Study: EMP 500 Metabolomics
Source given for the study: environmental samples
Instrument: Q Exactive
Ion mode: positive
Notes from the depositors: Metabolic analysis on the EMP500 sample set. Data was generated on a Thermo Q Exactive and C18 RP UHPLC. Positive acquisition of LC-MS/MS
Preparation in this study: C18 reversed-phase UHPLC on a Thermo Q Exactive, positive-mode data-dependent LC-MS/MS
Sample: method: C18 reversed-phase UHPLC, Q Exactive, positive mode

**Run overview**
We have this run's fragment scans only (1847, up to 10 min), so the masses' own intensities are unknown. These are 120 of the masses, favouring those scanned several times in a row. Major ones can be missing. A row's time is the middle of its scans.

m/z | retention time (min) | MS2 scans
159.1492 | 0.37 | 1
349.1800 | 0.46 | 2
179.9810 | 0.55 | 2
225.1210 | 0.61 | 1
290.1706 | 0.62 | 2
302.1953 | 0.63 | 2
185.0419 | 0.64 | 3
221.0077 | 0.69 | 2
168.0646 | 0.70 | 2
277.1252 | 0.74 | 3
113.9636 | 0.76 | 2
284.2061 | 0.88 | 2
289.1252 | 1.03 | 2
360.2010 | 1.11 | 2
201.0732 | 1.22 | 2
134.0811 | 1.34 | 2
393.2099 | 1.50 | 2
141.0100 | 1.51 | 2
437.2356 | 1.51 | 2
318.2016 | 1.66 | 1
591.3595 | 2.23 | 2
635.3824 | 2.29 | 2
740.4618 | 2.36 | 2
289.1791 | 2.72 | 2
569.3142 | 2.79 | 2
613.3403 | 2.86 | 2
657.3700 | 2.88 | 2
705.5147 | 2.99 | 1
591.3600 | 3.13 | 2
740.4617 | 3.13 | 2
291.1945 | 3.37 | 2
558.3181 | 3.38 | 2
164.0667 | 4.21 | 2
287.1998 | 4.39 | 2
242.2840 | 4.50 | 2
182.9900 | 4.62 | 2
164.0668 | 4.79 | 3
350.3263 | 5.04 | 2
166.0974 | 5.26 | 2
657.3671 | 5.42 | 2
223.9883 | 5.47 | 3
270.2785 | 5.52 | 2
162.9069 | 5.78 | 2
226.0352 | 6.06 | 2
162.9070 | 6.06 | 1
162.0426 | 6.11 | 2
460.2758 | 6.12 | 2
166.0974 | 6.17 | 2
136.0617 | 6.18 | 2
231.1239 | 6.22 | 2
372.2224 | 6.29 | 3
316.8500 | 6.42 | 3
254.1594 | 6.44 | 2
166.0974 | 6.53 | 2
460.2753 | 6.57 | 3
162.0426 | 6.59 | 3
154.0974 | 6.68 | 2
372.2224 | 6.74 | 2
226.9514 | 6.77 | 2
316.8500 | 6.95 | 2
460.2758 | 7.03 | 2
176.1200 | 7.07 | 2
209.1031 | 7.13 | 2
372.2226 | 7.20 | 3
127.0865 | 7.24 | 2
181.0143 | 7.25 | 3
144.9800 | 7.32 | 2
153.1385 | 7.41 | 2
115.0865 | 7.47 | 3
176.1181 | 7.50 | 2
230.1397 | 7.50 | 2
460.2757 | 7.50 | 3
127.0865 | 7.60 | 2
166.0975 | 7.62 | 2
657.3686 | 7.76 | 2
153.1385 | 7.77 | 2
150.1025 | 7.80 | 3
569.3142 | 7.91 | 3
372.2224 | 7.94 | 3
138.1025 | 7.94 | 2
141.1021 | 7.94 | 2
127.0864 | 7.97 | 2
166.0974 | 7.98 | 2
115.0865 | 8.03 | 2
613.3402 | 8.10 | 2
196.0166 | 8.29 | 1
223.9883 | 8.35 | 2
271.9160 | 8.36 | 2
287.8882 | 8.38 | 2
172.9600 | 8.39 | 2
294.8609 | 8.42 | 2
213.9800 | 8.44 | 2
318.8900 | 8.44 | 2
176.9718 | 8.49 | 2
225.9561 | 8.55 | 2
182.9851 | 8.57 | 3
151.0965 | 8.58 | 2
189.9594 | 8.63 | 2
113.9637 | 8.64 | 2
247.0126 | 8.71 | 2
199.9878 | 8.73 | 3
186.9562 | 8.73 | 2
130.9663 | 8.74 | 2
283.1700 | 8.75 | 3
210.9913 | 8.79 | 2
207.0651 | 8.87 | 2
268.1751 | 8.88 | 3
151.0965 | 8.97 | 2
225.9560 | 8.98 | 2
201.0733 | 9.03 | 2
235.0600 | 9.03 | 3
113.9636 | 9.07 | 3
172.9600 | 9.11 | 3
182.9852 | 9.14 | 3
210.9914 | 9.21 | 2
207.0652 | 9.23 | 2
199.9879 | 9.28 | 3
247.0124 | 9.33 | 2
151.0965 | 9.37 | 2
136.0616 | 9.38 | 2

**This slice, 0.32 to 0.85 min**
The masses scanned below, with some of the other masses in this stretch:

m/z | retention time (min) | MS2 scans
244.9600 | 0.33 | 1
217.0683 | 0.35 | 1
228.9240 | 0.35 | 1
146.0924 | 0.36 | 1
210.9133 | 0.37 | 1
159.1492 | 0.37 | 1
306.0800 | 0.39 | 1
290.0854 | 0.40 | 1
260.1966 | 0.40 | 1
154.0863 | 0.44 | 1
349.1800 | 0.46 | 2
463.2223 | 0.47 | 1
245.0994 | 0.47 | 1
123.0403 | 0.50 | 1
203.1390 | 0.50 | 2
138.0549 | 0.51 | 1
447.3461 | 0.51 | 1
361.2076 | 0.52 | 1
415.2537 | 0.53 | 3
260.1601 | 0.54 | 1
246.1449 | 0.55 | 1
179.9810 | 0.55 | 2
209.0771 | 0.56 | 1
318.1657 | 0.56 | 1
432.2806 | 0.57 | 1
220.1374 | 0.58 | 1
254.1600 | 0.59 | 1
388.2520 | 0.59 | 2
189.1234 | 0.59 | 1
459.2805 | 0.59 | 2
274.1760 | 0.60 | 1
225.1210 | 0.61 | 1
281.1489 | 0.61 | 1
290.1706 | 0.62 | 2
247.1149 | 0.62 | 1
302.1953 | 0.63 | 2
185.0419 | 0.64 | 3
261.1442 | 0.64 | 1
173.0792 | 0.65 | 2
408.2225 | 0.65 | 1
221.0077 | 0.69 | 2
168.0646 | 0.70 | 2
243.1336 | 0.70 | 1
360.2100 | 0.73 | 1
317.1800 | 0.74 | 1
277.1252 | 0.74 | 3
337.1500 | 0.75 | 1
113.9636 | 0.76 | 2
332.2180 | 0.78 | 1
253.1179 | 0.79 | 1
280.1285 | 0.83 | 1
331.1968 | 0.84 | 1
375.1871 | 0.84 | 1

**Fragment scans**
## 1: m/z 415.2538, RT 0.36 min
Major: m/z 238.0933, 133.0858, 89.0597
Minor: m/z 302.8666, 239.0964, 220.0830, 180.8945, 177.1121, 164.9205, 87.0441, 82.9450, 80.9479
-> Likely Nonaethylene glycol, OCCOCCOCCOCCOCCOCCOCCOCCOCCO (C18H38O10, [M+H]+). Estimated probability 0.86. Likely class: Organooxygen compounds. This scan alone may not settle the call.
Fragment ions: 87.0441 C4H7O2+; 89.0597 C4H9O2+ (piece *CCOCCO); 177.1121 C8H17O4+ (piece *CCOCCOCCOCCO)
Structure candidates for C18H38O10 [M+H]+, most likely first: 0.86 Nonaethylene glycol, OCCOCCOCCOCCOCCOCCOCCOCCOCCO; 0.14 something else

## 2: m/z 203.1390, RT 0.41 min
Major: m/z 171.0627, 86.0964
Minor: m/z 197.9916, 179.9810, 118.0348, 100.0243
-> Ion C9H19N2O3+, likely [M+H]+ of C9H18N2O3; structure open. Estimated probability 0.92.
Fragment ions: 86.0964 C5H12N+ loss of C4H7NO3
Structure candidates for C9H18N2O3 [M+H]+, most likely first: 0.08 Ala-Ile, CCC(C)C(NC(=O)C(C)N)C(=O)O; 0.05 Ala-Leu, CC(C)CC(NC(=O)C(C)N)C(=O)O; 0.87 something else

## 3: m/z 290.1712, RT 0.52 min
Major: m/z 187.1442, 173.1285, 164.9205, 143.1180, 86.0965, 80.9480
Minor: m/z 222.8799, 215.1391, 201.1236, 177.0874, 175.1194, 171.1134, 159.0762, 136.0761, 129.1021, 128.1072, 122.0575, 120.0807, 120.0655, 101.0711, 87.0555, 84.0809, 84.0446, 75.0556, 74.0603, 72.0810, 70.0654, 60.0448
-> Ion C12H24N3O5+, likely [M+H]+ of C12H23N3O5; structure open. Estimated probability 0.95.
Fragment ions: 60.0448 C2H6NO+; 70.0654 C4H8N+; 72.0810 C4H10N+; 74.0603 C3H8NO+; 75.0556 C2H7N2O+; 84.0446 C4H6NO+; 84.0809 C5H10N+; 86.0965 C5H12N+; 87.0555 C3H7N2O+; 101.0711 C4H9N2O+ loss of C8H15NO4; 120.0655 C4H10NO3+ loss of C8H14N2O2; 120.0807 C8H10N+; 128.1072 C7H14NO+ loss of C5H10N2O4; 129.1021 C6H13N2O+ loss of C6H11NO4; 136.0761 C8H10NO+; 143.1180 C7H15N2O+ loss of C5H9NO4; 159.0762 C6H11N2O3+ loss of C6H13NO2; 171.1134 C8H15N2O2+ loss of C4H9NO3; 173.1285 C8H17N2O2+ loss of C4H7NO3; 177.0874 C6H13N2O4+ loss of C6H11NO; 187.1442 C9H19N2O2+ loss of C3H5NO3; 201.1236 C9H17N2O3+ loss of C3H7NO2; 215.1391 C10H19N2O3+ loss of C2H5NO2
Structure candidates for C12H23N3O5 [M+H]+, most likely first: 0.08 Gly-Thr-Ile, CCC(C)C(NC(=O)C(NC(=O)CN)C(C)O)C(=O)O; 0.04 Ser-Ala-Ile, CCC(C)C(NC(=O)C(C)NC(=O)C(N)CO)C(=O)O; 0.04 Gly-Ile-Thr, CCC(C)C(NC(=O)CN)C(=O)NC(C(=O)O)C(C)O; 0.84 something else

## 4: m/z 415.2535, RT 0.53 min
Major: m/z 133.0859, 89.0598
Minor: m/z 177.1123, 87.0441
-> Formula C18H38O10, ion [M+H]+. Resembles Nonaethylene glycol (OCCOCCOCCOCCOCCOCCOCCOCCOCCO) but not peak for peak; possibly an isomer.
Fragment ions: 87.0441 C4H7O2+; 89.0598 C4H9O2+; 177.1123 C8H17O4+

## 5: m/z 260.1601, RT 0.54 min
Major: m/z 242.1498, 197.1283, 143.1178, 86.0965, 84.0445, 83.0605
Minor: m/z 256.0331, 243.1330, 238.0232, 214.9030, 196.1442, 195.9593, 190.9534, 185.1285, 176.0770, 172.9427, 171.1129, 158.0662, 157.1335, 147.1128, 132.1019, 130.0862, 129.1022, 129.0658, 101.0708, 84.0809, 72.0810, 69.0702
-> Ion C11H22N3O4+, likely [M+H]+ of C11H21N3O4; structure open. Estimated probability 0.96.
Fragment ions: 69.0702 C5H9+ loss of C6H13N3O4; 72.0810 C4H10N+ loss of C7H12N2O4; 83.0605 C4H7N2+ loss of C7H15NO4; 84.0445 C4H6NO+ loss of C7H16N2O3; 84.0809 C5H10N+ loss of C6H12N2O4; 86.0965 C5H12N+ loss of C6H10N2O4; 101.0708 C4H9N2O+ loss of C7H13NO3; 129.0658 C5H9N2O2+ loss of C6H13NO2; 129.1022 C6H13N2O+ loss of C5H9NO3; 130.0862 C6H12NO2+ loss of C5H10N2O2; 132.1019 C6H14NO2+ loss of C5H8N2O2; 143.1178 C7H15N2O+ loss of C4H7NO3; 147.1128 C6H15N2O2+ loss of C5H7NO2; 157.1335 C8H17N2O+ loss of C3H5NO3; 171.1129 C8H15N2O2+ loss of C3H7NO2; 185.1285 C9H17N2O2+ loss of C2H5NO2; 196.1442 C10H18N3O+ loss of CH2O2 + H2O; 197.1283 C10H17N2O2+ loss of CH5NO2; 242.1498 C11H20N3O3+ loss of H2O; 243.1330 C11H19N2O4+ loss of NH3
Structure candidates for C11H21N3O4 [M+H]+, most likely first: 0.10 Gln-Ile, CCC(C)C(NC(=O)C(N)CCC(N)=O)C(=O)O; 0.06 Gln-Leu, CC(C)CC(NC(=O)C(N)CCC(N)=O)C(=O)O; 0.84 something else

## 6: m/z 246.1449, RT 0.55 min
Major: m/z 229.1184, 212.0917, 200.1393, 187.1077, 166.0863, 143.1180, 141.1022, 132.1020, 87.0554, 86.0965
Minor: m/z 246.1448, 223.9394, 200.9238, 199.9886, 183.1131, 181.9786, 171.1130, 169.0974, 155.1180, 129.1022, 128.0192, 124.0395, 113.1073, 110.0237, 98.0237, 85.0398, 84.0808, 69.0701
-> Ion C10H20N3O4+, likely [M+H]+ of C10H19N3O4; structure open. Estimated probability 0.98. Likely class: Carboxylic acids and derivatives.
Fragment ions: 69.0701 C5H9+ loss of C5H11N3O4; 84.0808 C5H10N+ loss of C5H10N2O4; 85.0398 C3H5N2O+ loss of C7H15NO3; 86.0965 C5H12N+ loss of C5H8N2O4; 87.0554 C3H7N2O+ loss of C7H13NO3; 98.0237 C4H4NO2+ loss of C6H16N2O2; 110.0237 C5H4NO2+; 113.1073 C6H13N2+ loss of C4H7NO4; 124.0395 C6H6NO2+; 129.1022 C6H13N2O+ loss of C4H7NO3; 132.1020 C6H14NO2+ loss of C4H6N2O2; 141.1022 C7H13N2O+ loss of C3H7NO3; 143.1180 C7H15N2O+ loss of C3H5NO3; 155.1180 C8H15N2O+ loss of C2H5NO3; 166.0863 C9H12NO2+; 169.0974 C8H13N2O2+ loss of C2H7NO2; 171.1130 C8H15N2O2+ loss of C2H5NO2; 183.1131 C9H15N2O2+ loss of CH5NO2; 187.1077 C8H15N2O3+ loss of C2H5NO; 200.1393 C9H18N3O2+ loss of CH2O2; 229.1184 C10H17N2O4+ loss of NH3; 246.1448 C10H20N3O4+ precursor
Structure candidates for C10H19N3O4 [M+H]+, most likely first: 0.18 Asparaginyl-Isoleucine, CCC(C)C(NC(=O)C(N)CC(N)=O)C(=O)O; 0.04 Asn-Leu, CC(C)CC(NC(=O)C(N)CC(N)=O)C(=O)O; 0.78 something else

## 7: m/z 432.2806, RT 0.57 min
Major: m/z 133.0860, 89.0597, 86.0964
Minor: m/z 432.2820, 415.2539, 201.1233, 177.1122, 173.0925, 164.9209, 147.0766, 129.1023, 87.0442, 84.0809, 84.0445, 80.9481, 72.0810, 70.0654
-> Ion formula C18H42NO10+; adduct and structure open. Estimated probability 1.00. Likely class: Organooxygen compounds.
Fragment ions: 87.0442 C4H7O2+; 89.0597 C4H9O2+; 177.1122 C8H17O4+; 415.2539 C18H39O10+ loss of NH3; 432.2820 C18H42NO10+ precursor

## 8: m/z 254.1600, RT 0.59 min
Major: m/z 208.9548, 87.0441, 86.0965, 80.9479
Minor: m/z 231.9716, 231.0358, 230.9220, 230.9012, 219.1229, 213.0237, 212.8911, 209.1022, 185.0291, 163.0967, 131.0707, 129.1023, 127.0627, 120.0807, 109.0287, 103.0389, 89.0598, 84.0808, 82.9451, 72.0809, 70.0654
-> Ion formula C10H24NO6+; adduct and structure open. Estimated probability 0.99.
Fragment ions: 87.0441 C4H7O2+; 89.0598 C4H9O2+ loss of C6H15NO4; 103.0389 C4H7O3+; 109.0287 C6H5O2+; 131.0707 C6H11O3+; 163.0967 C7H15O4+ loss of C3H9NO2; 209.1022 C8H17O6+ loss of C2H7N; 219.1229 C10H19O5+ loss of H2O + NH3

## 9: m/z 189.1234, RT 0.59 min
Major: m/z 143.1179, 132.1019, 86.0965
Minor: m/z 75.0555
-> Ion C8H17N2O3+, likely [M+H]+ of C8H16N2O3; structure open. Estimated probability 0.98.
Fragment ions: 75.0555 C2H7N2O+ loss of C6H10O2; 86.0965 C5H12N+ loss of C3H5NO3; 132.1019 C6H14NO2+ loss of C2H3NO; 143.1179 C7H15N2O+ loss of CH2O2
Structure candidates for C8H16N2O3 [M+H]+, most likely first: 0.16 Gly-Ile, CCC(C)C(NC(=O)CN)C(=O)O; 0.12 Gly-Leu, CC(C)CC(NC(=O)CN)C(=O)O; 0.72 something else

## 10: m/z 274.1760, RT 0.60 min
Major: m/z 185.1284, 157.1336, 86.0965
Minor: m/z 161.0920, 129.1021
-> Ion C12H24N3O4+, likely [M+H]+ of C12H23N3O4; structure open. Estimated probability 0.98.
Fragment ions: 86.0965 C5H12N+ loss of C7H12N2O4; 129.1021 C6H13N2O+ loss of C6H11NO3; 157.1336 C8H17N2O+ loss of C4H7NO3; 161.0920 C6H13N2O3+ loss of C6H11NO; 185.1284 C9H17N2O2+ loss of C3H7NO2
Structure candidates for C12H23N3O4 [M+H]+, most likely first: 0.15 Ile-Ala-Ala, CCC(C)C(N)C(=O)NC(C)C(=O)NC(C)C(=O)O; 0.11 Leu-Ala-Ala, CC(C)CC(N)C(=O)NC(C)C(=O)NC(C)C(=O)O; 0.74 something else

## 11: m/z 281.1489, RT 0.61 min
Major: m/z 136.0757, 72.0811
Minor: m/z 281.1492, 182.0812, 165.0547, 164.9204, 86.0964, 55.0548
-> Formula C14H20N2O4, ion [M+H]+. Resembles Val-Tyr (CC(C)C(N)C(=O)NC(Cc1ccc(O)cc1)C(=O)O) but not peak for peak; possibly an isomer.
Fragment ions: 55.0548 C4H7+; 72.0811 C4H10N+; 136.0757 C8H10NO+ loss of C6H11NO3; 165.0547 C9H9O3+ loss of C5H12N2O; 182.0812 C9H12NO3+ loss of C5H9NO; 281.1492 C14H21N2O4+ precursor

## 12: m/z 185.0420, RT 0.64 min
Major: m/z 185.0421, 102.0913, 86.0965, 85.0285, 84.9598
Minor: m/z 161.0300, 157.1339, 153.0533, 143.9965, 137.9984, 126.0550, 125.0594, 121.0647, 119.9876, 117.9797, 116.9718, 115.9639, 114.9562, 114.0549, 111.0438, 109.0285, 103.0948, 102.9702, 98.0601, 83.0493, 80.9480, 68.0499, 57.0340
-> Small ions: 85.0285 C4H5O2+, 83.0493 C5H7O+, 57.0340 C3H5O+.

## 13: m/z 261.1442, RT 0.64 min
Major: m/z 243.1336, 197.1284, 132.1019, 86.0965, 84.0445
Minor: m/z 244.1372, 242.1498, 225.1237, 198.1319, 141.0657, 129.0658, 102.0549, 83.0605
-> Ion C11H21N2O5+, likely [M+H]+ of C11H20N2O5; structure open. Estimated probability 0.99.
Fragment ions: 83.0605 C4H7N2+ loss of C7H14O5; 84.0445 C4H6NO+ loss of C7H15NO4; 86.0965 C5H12N+ loss of C6H9NO5; 102.0549 C4H8NO2+ loss of C7H13NO3; 129.0658 C5H9N2O2+ loss of C6H12O3; 132.1019 C6H14NO2+ loss of C5H7NO3; 141.0657 C6H9N2O2+ loss of C5H12O3; 197.1284 C10H17N2O2+ loss of CH2O2 + H2O; 225.1237 C11H17N2O3+ loss of 2 H2O; 243.1336 C11H19N2O4+ loss of H2O
Structure candidates for C11H20N2O5 [M+H]+, most likely first: 0.43 glutamylisoleucine, CCC(C)C(NC(=O)C(N)CCC(=O)O)C(=O)O; 0.03 Glu-Leu, CC(C)CC(NC(=O)C(N)CCC(=O)O)C(=O)O; 0.03 gamma-Glu-Ile, CCC(C)C(NC(=O)CCC(N)C(=O)O)C(=O)O; 0.51 something else

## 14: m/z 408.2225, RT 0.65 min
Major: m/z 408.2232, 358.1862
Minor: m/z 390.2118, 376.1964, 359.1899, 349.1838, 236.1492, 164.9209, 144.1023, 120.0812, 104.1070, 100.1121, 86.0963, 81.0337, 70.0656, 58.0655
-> Best ion formula, uncertain: C18H34NO9+. Estimated probability 0.51.
Fragment ions: 58.0655 C3H8N+; 70.0656 C4H8N+; 81.0337 C5H5O+; 86.0963 C5H12N+; 100.1121 C6H14N+; 104.1070 C5H14NO+; 120.0812 C8H10N+; 144.1023 C7H14NO2+; 236.1492 C10H22NO5+ loss of C8H12O4; 358.1862 C17H28NO7+; 376.1964 C17H30NO8+ loss of CH4O; 390.2118 C18H32NO8+ loss of H2O; 408.2232 C18H34NO9+ precursor

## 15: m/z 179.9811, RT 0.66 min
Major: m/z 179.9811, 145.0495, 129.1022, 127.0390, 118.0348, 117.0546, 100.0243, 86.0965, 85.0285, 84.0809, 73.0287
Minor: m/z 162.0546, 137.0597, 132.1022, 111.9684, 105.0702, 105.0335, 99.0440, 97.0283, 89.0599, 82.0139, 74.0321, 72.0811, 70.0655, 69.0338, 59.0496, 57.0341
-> Losses from the precursor: SO3 to 100.0243.

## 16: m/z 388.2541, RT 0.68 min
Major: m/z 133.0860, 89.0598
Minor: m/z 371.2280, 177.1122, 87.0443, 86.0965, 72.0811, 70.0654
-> Ion formula C16H38NO9+; adduct and structure open. Estimated probability 0.99.
Fragment ions: 87.0443 C4H7O2+; 89.0598 C4H9O2+; 177.1122 C8H17O4+; 371.2280 C16H35O9+ loss of NH3

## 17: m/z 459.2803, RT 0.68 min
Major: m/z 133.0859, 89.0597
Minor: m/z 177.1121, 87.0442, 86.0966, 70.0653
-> [M+H]+ of C20H42O11; best candidate, uncertain: decaethylene glycol, OCCOCCOCCOCCOCCOCCOCCOCCOCCOCCO. Estimated probability 0.67.
Fragment ions: 87.0442 C4H7O2+; 89.0597 C4H9O2+; 177.1121 C8H17O4+
Structure candidates for C20H42O11 [M+H]+, most likely first: 0.67 decaethylene glycol, OCCOCCOCCOCCOCCOCCOCCOCCOCCOCCO; 0.33 something else

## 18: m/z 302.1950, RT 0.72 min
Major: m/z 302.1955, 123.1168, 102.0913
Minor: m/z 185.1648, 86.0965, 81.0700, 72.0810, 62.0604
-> Ion C15H28NO5+, likely [M+H]+ of C15H27NO5; structure open. Estimated probability 0.70.
Fragment ions: 62.0604 C2H8NO+; 72.0810 C4H10N+; 81.0700 C6H9+; 86.0965 C5H12N+; 102.0913 C5H12NO+; 123.1168 C9H15+ loss of C6H13NO5; 302.1955 C15H28NO5+ precursor
Structure candidates for C15H27NO5 [M+H]+, most likely first: 0.18 CC1(C)CC(OC(=O)CCC(=O)O)CC(C)(C)N1CCO; 0.05 CCON1C(C)(C)CC(OC(=O)CCC(=O)O)CC1(C)C; 0.77 something else

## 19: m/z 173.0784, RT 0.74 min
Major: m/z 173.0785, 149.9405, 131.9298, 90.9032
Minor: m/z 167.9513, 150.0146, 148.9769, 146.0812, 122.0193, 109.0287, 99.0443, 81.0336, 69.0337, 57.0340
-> Best ion formula, uncertain: C6H14NaO4+. Some main peaks are unassigned, so the spectrum may be mixed.

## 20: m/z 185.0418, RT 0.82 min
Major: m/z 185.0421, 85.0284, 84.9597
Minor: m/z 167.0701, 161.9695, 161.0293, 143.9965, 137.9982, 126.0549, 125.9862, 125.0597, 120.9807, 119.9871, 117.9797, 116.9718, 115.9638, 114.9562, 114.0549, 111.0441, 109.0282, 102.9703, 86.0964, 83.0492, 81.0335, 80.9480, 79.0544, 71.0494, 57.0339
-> Small ions: 85.0284 C4H5O2+, 83.0492 C5H7O+, 71.0494 C4H7O+, 57.0339 C3H5O+.

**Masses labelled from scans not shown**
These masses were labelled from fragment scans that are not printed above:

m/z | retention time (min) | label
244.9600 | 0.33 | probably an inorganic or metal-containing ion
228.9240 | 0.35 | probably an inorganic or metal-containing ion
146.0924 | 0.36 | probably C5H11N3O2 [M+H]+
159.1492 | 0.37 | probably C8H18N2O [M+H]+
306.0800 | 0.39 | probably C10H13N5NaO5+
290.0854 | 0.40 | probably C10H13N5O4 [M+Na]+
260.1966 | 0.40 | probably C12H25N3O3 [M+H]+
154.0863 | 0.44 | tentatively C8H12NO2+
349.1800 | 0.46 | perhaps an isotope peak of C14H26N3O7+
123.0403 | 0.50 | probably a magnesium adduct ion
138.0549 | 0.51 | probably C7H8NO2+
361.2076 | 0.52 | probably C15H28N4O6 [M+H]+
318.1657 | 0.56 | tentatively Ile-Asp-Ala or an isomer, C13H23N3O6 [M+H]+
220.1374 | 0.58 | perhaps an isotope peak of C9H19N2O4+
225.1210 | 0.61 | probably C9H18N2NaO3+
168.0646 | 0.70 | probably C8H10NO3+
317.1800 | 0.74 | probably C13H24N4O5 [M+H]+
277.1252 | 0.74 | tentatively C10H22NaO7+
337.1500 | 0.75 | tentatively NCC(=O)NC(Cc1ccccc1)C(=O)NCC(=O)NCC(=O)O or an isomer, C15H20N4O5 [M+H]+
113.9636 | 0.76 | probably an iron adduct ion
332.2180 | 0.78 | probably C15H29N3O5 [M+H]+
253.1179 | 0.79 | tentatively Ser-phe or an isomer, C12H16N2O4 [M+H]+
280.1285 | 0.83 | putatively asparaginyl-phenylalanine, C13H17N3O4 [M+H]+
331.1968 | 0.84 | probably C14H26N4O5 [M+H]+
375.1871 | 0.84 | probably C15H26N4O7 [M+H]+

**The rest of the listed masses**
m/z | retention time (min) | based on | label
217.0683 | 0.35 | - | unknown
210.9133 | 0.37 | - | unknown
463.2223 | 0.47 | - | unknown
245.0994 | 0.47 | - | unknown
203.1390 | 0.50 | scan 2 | probably C9H18N2O3 [M+H]+
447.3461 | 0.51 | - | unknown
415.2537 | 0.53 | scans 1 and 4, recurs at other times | likely Nonaethylene glycol, C18H38O10 [M+H]+, usually a lab contaminant (perhaps background, or a peak's tail)
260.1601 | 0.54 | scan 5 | probably C11H21N3O4 [M+H]+
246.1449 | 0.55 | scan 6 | probably C10H19N3O4 [M+H]+
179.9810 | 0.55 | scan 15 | unknown
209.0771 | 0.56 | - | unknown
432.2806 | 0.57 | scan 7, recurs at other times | C18H42NO10+ (perhaps background, or a peak's tail)
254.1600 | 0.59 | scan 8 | C10H24NO6+
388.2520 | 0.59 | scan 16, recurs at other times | C16H38NO9+ (perhaps background, or a peak's tail)
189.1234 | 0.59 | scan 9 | probably C8H16N2O3 [M+H]+
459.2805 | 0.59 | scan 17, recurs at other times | tentatively decaethylene glycol, C20H42O11 [M+H]+, usually a lab contaminant (perhaps background, or a peak's tail)
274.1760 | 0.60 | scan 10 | probably C12H23N3O4 [M+H]+
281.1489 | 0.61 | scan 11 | tentatively Val-Tyr or an isomer, C14H20N2O4 [M+H]+
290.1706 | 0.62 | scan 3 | probably C12H23N3O5 [M+H]+
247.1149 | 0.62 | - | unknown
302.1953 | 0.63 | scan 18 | probably C15H27NO5 [M+H]+
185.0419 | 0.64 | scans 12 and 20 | unknown
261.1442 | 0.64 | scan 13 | probably C11H20N2O5 [M+H]+
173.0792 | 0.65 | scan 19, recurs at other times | tentatively C6H14NaO4+ (the spectrum may be mixed) (perhaps background, or a peak's tail)
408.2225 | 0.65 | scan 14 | tentatively C18H34NO9+
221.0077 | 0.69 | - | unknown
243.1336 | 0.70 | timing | probably [M+H-H2O]+ of the molecule that gives 261.1442 (C11H20N2O5)
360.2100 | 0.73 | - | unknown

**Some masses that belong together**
- At 0.64 min, 2 masses probably come from one molecule, C11H20N2O5: 261.1442 [M+H]+ and 243.1336 [M+H-H2O]+.